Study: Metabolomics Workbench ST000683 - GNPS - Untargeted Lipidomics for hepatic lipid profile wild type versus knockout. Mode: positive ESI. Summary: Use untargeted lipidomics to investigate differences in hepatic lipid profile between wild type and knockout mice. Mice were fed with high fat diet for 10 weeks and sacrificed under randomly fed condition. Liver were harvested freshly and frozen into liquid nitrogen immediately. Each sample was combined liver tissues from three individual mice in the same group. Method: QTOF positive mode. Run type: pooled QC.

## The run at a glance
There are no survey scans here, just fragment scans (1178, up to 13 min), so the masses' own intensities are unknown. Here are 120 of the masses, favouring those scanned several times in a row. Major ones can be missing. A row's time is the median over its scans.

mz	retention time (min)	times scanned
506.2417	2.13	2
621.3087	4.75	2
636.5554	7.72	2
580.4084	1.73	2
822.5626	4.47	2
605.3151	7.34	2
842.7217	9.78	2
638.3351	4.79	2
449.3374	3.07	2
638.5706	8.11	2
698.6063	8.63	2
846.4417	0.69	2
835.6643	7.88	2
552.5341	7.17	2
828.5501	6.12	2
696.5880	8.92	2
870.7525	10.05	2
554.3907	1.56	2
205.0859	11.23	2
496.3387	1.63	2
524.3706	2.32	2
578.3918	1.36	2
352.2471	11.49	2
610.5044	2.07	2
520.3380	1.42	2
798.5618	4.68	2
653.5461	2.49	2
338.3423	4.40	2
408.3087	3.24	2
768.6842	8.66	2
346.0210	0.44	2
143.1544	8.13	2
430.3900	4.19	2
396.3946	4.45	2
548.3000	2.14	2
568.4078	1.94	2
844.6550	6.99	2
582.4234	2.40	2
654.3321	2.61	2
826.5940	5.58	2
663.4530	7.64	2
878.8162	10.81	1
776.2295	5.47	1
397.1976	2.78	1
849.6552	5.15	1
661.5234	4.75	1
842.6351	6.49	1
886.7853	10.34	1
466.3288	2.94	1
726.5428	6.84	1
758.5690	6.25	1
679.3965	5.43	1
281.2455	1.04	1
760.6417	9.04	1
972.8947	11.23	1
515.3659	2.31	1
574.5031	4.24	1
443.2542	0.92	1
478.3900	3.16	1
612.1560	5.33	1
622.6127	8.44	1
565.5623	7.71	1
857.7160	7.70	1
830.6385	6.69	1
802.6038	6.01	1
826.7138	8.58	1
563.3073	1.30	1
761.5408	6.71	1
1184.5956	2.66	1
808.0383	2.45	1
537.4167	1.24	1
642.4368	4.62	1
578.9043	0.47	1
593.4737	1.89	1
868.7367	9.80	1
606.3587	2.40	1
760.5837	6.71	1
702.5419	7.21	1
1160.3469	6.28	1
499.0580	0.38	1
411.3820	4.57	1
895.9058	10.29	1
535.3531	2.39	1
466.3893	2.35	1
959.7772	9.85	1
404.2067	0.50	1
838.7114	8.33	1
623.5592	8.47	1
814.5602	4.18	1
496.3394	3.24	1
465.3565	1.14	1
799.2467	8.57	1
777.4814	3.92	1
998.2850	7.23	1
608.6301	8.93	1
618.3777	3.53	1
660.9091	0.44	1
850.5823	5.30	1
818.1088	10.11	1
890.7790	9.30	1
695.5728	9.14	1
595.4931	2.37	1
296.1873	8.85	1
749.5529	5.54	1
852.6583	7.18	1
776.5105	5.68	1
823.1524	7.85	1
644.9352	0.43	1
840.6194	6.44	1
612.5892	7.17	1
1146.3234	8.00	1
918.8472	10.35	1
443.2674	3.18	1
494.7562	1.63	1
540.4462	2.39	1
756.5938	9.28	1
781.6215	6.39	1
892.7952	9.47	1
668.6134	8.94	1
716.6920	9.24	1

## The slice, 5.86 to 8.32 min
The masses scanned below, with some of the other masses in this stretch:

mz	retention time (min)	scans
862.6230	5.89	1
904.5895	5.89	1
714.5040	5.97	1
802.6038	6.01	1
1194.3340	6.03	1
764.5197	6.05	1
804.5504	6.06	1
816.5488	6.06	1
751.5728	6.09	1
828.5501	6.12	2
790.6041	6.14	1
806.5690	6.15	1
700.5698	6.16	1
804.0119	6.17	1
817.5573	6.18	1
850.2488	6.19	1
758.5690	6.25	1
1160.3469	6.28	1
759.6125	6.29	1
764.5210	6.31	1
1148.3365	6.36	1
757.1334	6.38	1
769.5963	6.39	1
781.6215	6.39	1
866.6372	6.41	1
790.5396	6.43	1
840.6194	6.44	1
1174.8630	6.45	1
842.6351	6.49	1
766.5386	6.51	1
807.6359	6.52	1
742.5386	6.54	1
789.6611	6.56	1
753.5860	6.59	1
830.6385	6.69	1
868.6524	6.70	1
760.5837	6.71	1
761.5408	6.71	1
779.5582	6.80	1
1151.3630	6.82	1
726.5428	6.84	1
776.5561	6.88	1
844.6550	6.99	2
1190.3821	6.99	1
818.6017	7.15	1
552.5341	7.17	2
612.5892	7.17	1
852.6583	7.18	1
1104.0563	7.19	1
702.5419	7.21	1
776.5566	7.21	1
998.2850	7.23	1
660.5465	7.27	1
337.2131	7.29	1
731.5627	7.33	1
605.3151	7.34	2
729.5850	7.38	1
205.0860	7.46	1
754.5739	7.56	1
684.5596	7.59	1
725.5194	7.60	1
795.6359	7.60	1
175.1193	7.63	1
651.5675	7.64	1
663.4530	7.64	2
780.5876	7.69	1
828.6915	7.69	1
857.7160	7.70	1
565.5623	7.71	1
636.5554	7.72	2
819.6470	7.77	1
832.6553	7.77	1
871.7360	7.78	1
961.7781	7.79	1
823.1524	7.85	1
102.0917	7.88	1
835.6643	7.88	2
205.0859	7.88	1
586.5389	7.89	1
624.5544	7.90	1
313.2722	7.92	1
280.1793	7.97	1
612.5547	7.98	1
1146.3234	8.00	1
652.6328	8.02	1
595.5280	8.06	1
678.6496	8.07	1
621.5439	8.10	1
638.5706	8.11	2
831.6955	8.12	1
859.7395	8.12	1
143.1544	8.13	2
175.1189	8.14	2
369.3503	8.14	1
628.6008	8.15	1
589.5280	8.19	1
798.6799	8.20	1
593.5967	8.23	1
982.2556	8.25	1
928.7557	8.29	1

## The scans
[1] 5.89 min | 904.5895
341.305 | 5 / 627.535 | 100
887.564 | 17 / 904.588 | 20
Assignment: Ion C47H87NO13P+, likely [M+NH4]+ of C47H83O13P; structure open. (p = 0.99).
Fragment ions: 341.305 C21H41O3+; 627.535 C41H71O4+; 887.564 C47H84O13P+ (loss of NH3); 904.588 C47H87NO13P+ precursor

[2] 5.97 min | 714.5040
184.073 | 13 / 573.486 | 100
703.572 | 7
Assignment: Best ion formula, uncertain: C39H73NO8P+. (p = 0.80).
Fragment ions: 184.073 C5H15NO4P+; 573.486 C37H65O4+ (loss of C2H8NO4P)

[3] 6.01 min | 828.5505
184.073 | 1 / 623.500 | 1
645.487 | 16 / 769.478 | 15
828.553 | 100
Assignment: Ion C46H80NNaO8P+, likely [M+Na]+ of C46H80NO8P; structure open. (p = 0.92).
Fragment ions: 769.478 C43H71NaO8P+ (loss of C3H9N); 828.553 C46H80NNaO8P+ precursor

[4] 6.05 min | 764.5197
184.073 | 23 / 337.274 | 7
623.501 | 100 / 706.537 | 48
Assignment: Ion formula C43H75NO8P+; adduct and structure open.

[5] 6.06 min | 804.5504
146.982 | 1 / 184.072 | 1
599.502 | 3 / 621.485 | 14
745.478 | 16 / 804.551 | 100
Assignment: Ion C44H80NNaO8P+, likely [M+Na]+ of C44H80NO8P; structure open. (p = 0.92).
Fragment ions: 146.982 C2H5NaO4P+; 745.478 C41H71NaO8P+ (loss of C3H9N); 804.551 C44H80NNaO8P+ precursor

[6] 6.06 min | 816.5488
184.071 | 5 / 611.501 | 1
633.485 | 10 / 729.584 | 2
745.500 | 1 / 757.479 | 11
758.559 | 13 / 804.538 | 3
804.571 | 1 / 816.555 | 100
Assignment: Best ion formula, uncertain: C45H80NNaO8P+. (p = 0.87).
Fragment ions: 757.479 C42H71NaO8P+ (loss of C3H9N); 816.555 C45H80NNaO8P+ precursor

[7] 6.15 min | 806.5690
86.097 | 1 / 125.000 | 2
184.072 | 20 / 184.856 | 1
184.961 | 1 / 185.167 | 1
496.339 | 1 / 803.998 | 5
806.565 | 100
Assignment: Comes out with scan 3, and together they fit one molecule, C46H80NO8P, as [M+Na]+ there and [M+H]+ here. Fragments are those of a phosphatidylcholine. Mass fits PC 38:6, C46H80NO8P, as [M+H]+.
Fragment ions: 125.000 C2H6O4P+; 806.565 C46H81NO8P+ precursor

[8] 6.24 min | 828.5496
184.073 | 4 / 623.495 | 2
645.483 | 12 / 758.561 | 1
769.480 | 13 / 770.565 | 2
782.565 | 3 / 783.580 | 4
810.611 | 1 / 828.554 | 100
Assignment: Elutes with scan 7, and together they fit one molecule, C46H80NO8P, as [M+H]+ there and [M+Na]+ here. So this ion is probably C46H80NNaO8P+.
Fragment ions: 769.480 C43H71NaO8P+ (loss of C3H9N); 828.554 C46H80NNaO8P+ precursor

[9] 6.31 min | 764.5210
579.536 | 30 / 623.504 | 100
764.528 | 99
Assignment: Ion formula C43H75NO8P+; adduct and structure open. (p = 0.98).
Fragment ions: 579.536 C37H71O4+ (loss of C6H4NO4P); 623.504 C41H67O4+ (loss of C2H8NO4P); 764.528 C43H75NO8P+ precursor

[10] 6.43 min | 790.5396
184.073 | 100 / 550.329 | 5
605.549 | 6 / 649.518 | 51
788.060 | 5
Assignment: Best ion formula, uncertain: C45H77NO8P+. (p = 0.83). Likely class: Glycerophospholipids.
Fragment ions: 184.073 C5H15NO4P+; 550.329 C30H49NO6P+; 605.549 C39H73O4+ (loss of C6H4NO4P)

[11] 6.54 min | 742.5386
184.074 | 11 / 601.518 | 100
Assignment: Best ion formula, uncertain: C41H77NO8P+. (p = 0.83). Likely class: Glycerophospholipids.
Fragment ions: 184.074 C5H15NO4P+; 601.518 C39H69O4+ (loss of C2H8NO4P)

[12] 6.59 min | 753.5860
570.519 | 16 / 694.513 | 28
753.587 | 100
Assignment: Likely the lipid SM 36:1;O2 (C41H83N2O6P, [M+Na]+). (p = 0.80).
Fragment ions: 694.513 C38H74NNaO6P+ (loss of C3H9N); 753.587 C41H83N2NaO6P+ precursor

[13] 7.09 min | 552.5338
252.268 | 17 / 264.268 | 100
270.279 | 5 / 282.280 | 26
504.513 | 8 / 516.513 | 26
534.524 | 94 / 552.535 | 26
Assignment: Fragments are those of a ceramide. Mass fits Cer 18:1;O2/17:0, C35H69NO3, as [M+H]+.
Fragment ions: 252.268 C17H34N+; 264.268 C18H34N+; 270.279 C17H36NO+; 282.280 C18H36NO+; 504.513 C34H66NO+ (loss of CH4O2); 516.513 C35H66NO+ (loss of 2 H2O); 534.524 C35H68NO2+ (loss of H2O); 552.535 C35H70NO3+ precursor

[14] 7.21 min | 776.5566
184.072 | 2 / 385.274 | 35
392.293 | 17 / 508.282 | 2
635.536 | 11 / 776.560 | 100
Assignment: Ion formula C45H79NO7P+; adduct and structure open. (p = 1.00). Likely class: Glycerophospholipids.
Fragment ions: 184.072 C5H15NO4P+; 385.274 C25H37O3+; 508.282 C27H43NO6P+; 776.560 C45H79NO7P+ precursor

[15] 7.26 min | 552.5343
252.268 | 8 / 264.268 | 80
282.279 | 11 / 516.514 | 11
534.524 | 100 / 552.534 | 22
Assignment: Level 3: Cer 18:1;O2/17:0 | C35H69NO3 | [M+H]+. Double-bond positions are not determined.
Fragment ions: 252.268 C17H34N+; 264.268 C18H34N+; 282.279 C18H36NO+; 516.514 C35H66NO+ (loss of 2 H2O); 534.524 C35H68NO2+ (loss of H2O); 552.534 C35H70NO3+ precursor

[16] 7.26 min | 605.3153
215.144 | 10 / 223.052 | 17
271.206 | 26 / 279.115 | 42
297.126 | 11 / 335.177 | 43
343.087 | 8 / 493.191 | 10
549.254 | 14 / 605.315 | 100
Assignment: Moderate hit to Bis (2,4-di-tert-butylphenyl) pentaerythritol diphosphite, O1CC2(COP(Oc3ccc(C(C)(C)C)cc3C(C)(C)C)OC2)COP1Oc1ccc(C(C)(C)C)cc1C(C)(C)C; C33H50O6P2 as [M+H]+. The formula is firmer than the structure.
Fragment ions: 215.144 C15H19O+; 223.052 C11H12O3P+; 271.206 C19H27O+; 279.115 C15H20O3P+; 335.177 C19H28O3P+; 605.315 C33H51O6P2+ precursor

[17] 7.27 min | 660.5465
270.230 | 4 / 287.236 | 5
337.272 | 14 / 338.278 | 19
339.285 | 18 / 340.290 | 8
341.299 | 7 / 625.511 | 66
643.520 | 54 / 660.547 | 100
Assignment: Losses from the precursor: NH3 to 643.520, H2O + NH3 to 625.511.

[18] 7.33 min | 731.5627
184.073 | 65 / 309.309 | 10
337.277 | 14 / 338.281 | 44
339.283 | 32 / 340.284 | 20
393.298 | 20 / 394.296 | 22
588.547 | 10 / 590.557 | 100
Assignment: A weak lead: PE-Cer 38:2;O3, C40H79N2O7P, [M+H]+. (p = 0.58).
Fragment ions: 184.073 C5H15NO4P+; 338.281 C17H41NO3P+; 340.284 C20H38NO3+; 394.296 C23H40NO4+; 588.547 C35H75NO3P+ (loss of C5H5NO4)

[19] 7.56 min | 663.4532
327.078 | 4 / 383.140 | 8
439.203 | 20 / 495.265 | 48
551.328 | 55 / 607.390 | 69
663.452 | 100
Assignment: Putatively Tris(2,4-di-tert-butylphenyl)phosphate (C42H63O4P, [M+H]+): CC(C)(C)c1ccc(OP(=O)(Oc2ccc(C(C)(C)C)cc2C(C)(C)C)Oc2ccc(C(C)(C)C)cc2C(C)(C)C)c(C(C)(C)C)c1 Regioisomers cannot be ruled out by MS2.
Fragment ions: 383.140 C22H24O4P+; 439.203 C26H32O4P+; 495.265 C30H40O4P+ (loss of C12H24); 551.328 C34H48O4P+ (loss of C8H16); 607.390 C38H56O4P+ (loss of C4H8); 663.452 C42H64O4P+ precursor

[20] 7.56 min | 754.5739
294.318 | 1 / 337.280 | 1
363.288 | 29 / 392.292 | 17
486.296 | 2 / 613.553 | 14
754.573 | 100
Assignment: A weak lead: PE O-38:4, C43H80NO7P, [M+H]+. (p = 0.60).
Fragment ions: 363.288 C23H39O3+; 392.292 C20H43NO4P+; 486.296 C25H45NO6P+; 613.553 C41H73O3+ (loss of C2H8NO4P); 754.573 C43H81NO7P+ precursor

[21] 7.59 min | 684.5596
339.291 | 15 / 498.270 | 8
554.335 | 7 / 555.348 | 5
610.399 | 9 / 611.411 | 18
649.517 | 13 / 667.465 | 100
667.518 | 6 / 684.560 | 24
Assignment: Ion formula C43H74NO5+; adduct and structure open. Some main peaks are unassigned, so the spectrum may be mixed.

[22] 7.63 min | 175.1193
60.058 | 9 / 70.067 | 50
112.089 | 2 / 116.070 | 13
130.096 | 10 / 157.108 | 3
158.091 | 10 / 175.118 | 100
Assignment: Arginine, C6H14N4O2, [M+H]+, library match (level 2). SMILES NC(=N)NCCCC(N)C(=O)O.
Fragment ions: 116.070 C5H10NO2+ from *CCCC(N)C(=O)O; 157.108 C6H13N4O+ (loss of H2O); 158.091 C6H12N3O2+ (loss of NH3); 175.118 C6H15N4O2+ precursor

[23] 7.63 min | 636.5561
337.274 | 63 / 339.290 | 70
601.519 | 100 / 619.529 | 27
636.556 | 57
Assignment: DG 18:1_18:2, C39H70O5, [M+NH4]+; diacylglycerol by its class-specific fragments.
Fragment ions: 337.274 C21H37O3+; 339.290 C21H39O3+; 601.519 C39H69O4+ (loss of H2O + NH3); 619.529 C39H71O5+ (loss of NH3); 636.556 C39H74NO5+ precursor

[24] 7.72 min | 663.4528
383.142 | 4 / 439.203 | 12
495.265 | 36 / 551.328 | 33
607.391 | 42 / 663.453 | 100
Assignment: Neutral formula C42H63O4P ([M+H]+); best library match Tris(2,4-di-tert-butylphenyl)phosphate, SMILES c1(C(C)(C)C)cc(C(C)(C)C)ccc1OP(=O)(Oc1ccc(C(C)(C)C)cc1C(C)(C)C)Oc1ccc(C(C)(C)C)cc1C(C)(C)C. No standard was run, so an isomer is possible.
Fragment ions: 383.142 C22H24O4P+; 439.203 C26H32O4P+; 495.265 C30H40O4P+ (loss of C12H24); 551.328 C34H48O4P+ (loss of C8H16); 607.391 C38H56O4P+ (loss of C4H8); 663.453 C42H64O4P+ precursor

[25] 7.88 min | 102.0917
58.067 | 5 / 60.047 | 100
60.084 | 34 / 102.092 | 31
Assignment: Best ion formula, uncertain: C5H12NO+.

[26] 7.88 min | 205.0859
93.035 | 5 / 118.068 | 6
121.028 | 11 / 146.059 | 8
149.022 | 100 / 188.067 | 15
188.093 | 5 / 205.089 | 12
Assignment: Ion formula C12H13O3+; adduct and structure open. A better scan would help confirm this.

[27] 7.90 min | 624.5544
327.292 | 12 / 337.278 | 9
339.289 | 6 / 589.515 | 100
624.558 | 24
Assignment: Ion formula C38H74NO5+; adduct and structure open. A better scan would help confirm this.

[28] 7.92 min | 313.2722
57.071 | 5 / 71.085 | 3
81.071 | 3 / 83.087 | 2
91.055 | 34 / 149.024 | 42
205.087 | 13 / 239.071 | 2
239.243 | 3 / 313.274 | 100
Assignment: Best ion formula, uncertain: C19H37O3+. A better scan would help confirm this.

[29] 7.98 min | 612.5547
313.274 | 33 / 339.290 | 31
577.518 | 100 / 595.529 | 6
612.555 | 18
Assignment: [M+NH4]+ of DG 16:0_18:1, C37H70O5 (rule-based lipid annotation).
Fragment ions: 313.274 C19H37O3+; 339.290 C21H39O3+; 577.518 C37H69O4+ (loss of H2O + NH3); 595.529 C37H71O5+ (loss of NH3); 612.555 C37H74NO5+ precursor

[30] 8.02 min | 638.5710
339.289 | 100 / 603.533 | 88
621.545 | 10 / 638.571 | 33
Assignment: [M+NH4]+ of DG 18:1_18:1, C39H72O5 (rule-based lipid annotation). Chain lengths come from the fragments; sn-positions and double-bond positions are open.
Fragment ions: 339.289 C21H39O3+; 603.533 C39H71O4+ (loss of H2O + NH3); 621.545 C39H73O5+ (loss of NH3); 638.571 C39H76NO5+ precursor

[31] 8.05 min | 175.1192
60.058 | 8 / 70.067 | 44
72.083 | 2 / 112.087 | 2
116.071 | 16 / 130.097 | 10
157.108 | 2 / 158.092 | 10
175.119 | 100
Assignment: [M+H]+, C6H14N4O2, N=C(N)NCCCC(N)C(=O)O, Arginine [level 2] No standard was run, so an isomer is possible.
Fragment ions: 112.087 C5H10N3+ (loss of CH5NO2); 116.071 C5H10NO2+ from *CCCC(N)C(=O)O; 130.097 C5H12N3O+ (loss of CH3NO); 157.108 C6H13N4O+ (loss of H2O); 158.092 C6H12N3O2+ (loss of NH3); 175.119 C6H15N4O2+ precursor

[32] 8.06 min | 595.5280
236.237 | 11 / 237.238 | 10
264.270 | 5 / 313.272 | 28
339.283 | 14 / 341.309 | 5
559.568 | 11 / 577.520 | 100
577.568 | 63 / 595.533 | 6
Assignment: Comes out with scan 29, and together they fit one molecule, C37H70O5, as [M+NH4]+ there and [M+H]+ here. That would make the ion C37H71O5+.

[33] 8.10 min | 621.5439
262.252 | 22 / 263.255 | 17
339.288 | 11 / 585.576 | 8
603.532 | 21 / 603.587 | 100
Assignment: Appears at about the same time as scan 30, and together they fit one molecule, C39H72O5, as [M+NH4]+ there and [M+H]+ here. That would make the ion C39H73O5+.

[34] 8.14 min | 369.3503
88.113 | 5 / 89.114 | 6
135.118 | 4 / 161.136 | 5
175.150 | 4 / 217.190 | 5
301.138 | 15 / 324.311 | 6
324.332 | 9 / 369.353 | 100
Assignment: Fragments with one fitting formula: 88.113 C5H14N+.

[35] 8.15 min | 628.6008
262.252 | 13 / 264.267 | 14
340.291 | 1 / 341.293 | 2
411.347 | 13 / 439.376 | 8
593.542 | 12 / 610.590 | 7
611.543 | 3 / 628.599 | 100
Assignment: Ion formula C42H78NO2+; adduct and structure open. A better scan would help confirm this.

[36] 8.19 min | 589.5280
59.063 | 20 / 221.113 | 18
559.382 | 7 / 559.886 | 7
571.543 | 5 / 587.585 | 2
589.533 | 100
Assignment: Ion formula C37H69N2O3+; adduct and structure open. This ion alone may not settle the call.

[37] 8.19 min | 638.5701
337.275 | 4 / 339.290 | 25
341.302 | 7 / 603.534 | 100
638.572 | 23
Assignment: [M+NH4]+ of DG 18:1_18:1, C39H72O5 (rule-based lipid annotation).
Fragment ions: 337.275 C21H37O3+; 339.290 C21H39O3+; 603.534 C39H71O4+ (loss of H2O + NH3); 638.572 C39H76NO5+ precursor

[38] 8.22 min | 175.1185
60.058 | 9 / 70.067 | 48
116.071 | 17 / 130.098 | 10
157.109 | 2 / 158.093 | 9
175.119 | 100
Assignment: Putatively Arginine (C6H14N4O2, [M+H]+): N=C(N)NCCCC(N)C(=O)O.
Fragment ions: 116.071 C5H10NO2+ from *CCCC(N)C(=O)O; 130.098 C5H12N3O+ (loss of CH3NO); 157.109 C6H13N4O+ (loss of H2O); 158.093 C6H12N3O2+ (loss of NH3); 175.119 C6H15N4O2+ precursor

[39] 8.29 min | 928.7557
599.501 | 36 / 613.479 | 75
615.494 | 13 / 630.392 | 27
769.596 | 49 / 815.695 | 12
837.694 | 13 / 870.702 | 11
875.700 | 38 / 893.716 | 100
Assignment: Losses from the precursor: H2O + NH3 to 893.716, C3H9NO2 to 837.694.

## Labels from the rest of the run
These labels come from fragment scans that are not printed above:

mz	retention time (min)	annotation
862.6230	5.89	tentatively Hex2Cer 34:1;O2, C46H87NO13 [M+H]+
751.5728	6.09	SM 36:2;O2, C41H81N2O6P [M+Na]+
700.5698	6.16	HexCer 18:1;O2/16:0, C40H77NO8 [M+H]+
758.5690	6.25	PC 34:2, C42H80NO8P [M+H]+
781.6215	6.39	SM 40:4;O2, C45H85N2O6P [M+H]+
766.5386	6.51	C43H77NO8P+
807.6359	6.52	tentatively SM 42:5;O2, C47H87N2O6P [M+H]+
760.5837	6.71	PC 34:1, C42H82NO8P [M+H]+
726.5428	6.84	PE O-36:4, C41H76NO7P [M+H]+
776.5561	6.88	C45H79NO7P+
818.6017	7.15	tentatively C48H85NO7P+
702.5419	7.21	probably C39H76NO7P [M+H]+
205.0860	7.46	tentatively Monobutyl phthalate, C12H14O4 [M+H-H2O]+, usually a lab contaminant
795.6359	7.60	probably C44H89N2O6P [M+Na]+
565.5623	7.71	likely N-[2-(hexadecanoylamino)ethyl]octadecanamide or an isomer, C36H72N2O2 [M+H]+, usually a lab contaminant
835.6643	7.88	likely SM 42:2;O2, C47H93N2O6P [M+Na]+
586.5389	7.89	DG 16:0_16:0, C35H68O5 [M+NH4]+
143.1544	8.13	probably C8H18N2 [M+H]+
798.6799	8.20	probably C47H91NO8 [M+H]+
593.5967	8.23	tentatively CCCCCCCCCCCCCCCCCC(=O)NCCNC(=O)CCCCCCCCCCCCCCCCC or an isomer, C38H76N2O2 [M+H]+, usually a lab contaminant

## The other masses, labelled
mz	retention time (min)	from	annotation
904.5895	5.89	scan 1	probably C47H83O13P [M+NH4]+
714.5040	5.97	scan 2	tentatively C39H73NO8P+
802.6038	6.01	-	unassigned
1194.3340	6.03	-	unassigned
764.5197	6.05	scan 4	probably C43H75NO8P+
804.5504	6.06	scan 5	probably C44H80NO8P [M+Na]+
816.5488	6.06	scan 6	tentatively C45H80NNaO8P+
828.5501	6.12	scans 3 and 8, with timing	probably [M+Na]+ of the molecule that gives 806.5690 (PC 38:6)
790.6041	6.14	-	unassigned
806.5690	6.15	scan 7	PC 38:6, C46H80NO8P [M+H]+
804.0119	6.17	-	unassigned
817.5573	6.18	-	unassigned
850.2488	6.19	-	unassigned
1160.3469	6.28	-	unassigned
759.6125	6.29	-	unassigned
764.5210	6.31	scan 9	C43H75NO8P+
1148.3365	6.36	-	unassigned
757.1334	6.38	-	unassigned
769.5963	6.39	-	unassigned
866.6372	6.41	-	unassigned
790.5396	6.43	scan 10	tentatively C45H77NO8P+
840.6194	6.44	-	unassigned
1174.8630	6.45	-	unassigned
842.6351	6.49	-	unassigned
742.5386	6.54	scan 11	tentatively C41H77NO8P+
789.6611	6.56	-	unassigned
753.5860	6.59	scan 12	likely SM 36:1;O2, C41H83N2O6P [M+Na]+
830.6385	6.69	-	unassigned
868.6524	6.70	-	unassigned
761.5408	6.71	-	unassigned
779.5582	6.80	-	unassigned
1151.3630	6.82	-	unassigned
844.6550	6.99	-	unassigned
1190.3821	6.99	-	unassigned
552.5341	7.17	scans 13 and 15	Cer 18:1;O2/17:0, C35H69NO3 [M+H]+
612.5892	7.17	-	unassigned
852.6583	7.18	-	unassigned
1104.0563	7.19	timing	probably [2M+H]+ of the molecule that gives 552.5341 (Cer 18:1;O2/17:0)
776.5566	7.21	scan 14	C45H79NO7P+
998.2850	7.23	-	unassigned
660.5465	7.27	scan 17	unassigned
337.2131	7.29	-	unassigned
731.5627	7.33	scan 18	tentatively PE-Cer 38:2;O3, C40H79N2O7P [M+H]+
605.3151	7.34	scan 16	tentatively Bis (2,4-di-tert-butylphenyl) pentaerythritol diphosphite or an isomer, C33H50O6P2 [M+H]+, usually a lab contaminant
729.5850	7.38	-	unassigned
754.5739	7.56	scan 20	tentatively PE O-38:4, C43H80NO7P [M+H]+
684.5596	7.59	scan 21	probably C43H74NO5+ (the spectrum may be mixed)
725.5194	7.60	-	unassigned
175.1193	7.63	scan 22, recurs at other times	putatively Arginine, C6H14N4O2 [M+H]+ (perhaps background, or a peak's tail)
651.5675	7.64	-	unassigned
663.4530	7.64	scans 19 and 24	putatively Tris(2,4-di-tert-butylphenyl)phosphate, C42H63O4P [M+H]+, usually a lab contaminant
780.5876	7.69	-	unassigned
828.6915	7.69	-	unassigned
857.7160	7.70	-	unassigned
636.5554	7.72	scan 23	DG 18:1_18:2, C39H70O5 [M+NH4]+
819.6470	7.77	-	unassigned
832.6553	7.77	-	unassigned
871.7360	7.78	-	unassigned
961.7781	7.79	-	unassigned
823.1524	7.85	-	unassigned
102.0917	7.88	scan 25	tentatively C5H12NO+
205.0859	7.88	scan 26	probably C12H13O3+
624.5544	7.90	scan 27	probably C38H74NO5+
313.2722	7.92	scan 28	tentatively C19H37O3+
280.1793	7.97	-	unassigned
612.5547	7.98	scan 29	DG 16:0_18:1, C37H70O5 [M+NH4]+
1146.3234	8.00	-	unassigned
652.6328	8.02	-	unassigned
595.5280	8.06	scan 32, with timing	probably [M+H]+ of the molecule that gives 612.5547 (DG 16:0_18:1)
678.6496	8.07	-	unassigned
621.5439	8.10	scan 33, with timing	probably [M+H]+ of the molecule that gives 638.5706 (DG 18:1_18:1)
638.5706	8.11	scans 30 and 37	DG 18:1_18:1, C39H72O5 [M+NH4]+
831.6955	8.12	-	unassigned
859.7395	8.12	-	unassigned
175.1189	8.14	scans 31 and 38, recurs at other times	putatively Arginine, C6H14N4O2 [M+H]+ (perhaps background, or a peak's tail)
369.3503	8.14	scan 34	unassigned
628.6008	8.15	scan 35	probably C42H78NO2+
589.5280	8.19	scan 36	probably C37H69N2O3+
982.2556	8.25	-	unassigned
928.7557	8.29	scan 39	unassigned

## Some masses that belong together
- At 6.15 min, 2 masses probably come from one molecule, PC 38:6 (C46H80NO8P): 806.5690 [M+H]+ and 828.5501 [M+Na]+.
- At 7.17 min, 2 masses probably come from one molecule, Cer 18:1;O2/17:0 (C35H69NO3): 552.5341 [M+H]+ and 1104.0563 [2M+H]+.
- At 7.98 min, 2 masses probably come from one molecule, DG 16:0_18:1 (C37H70O5): 612.5547 [M+NH4]+ and 595.5280 [M+H]+.
- At 8.11 min, 2 masses probably come from one molecule, DG 18:1_18:1 (C39H72O5): 638.5706 [M+NH4]+ and 621.5439 [M+H]+.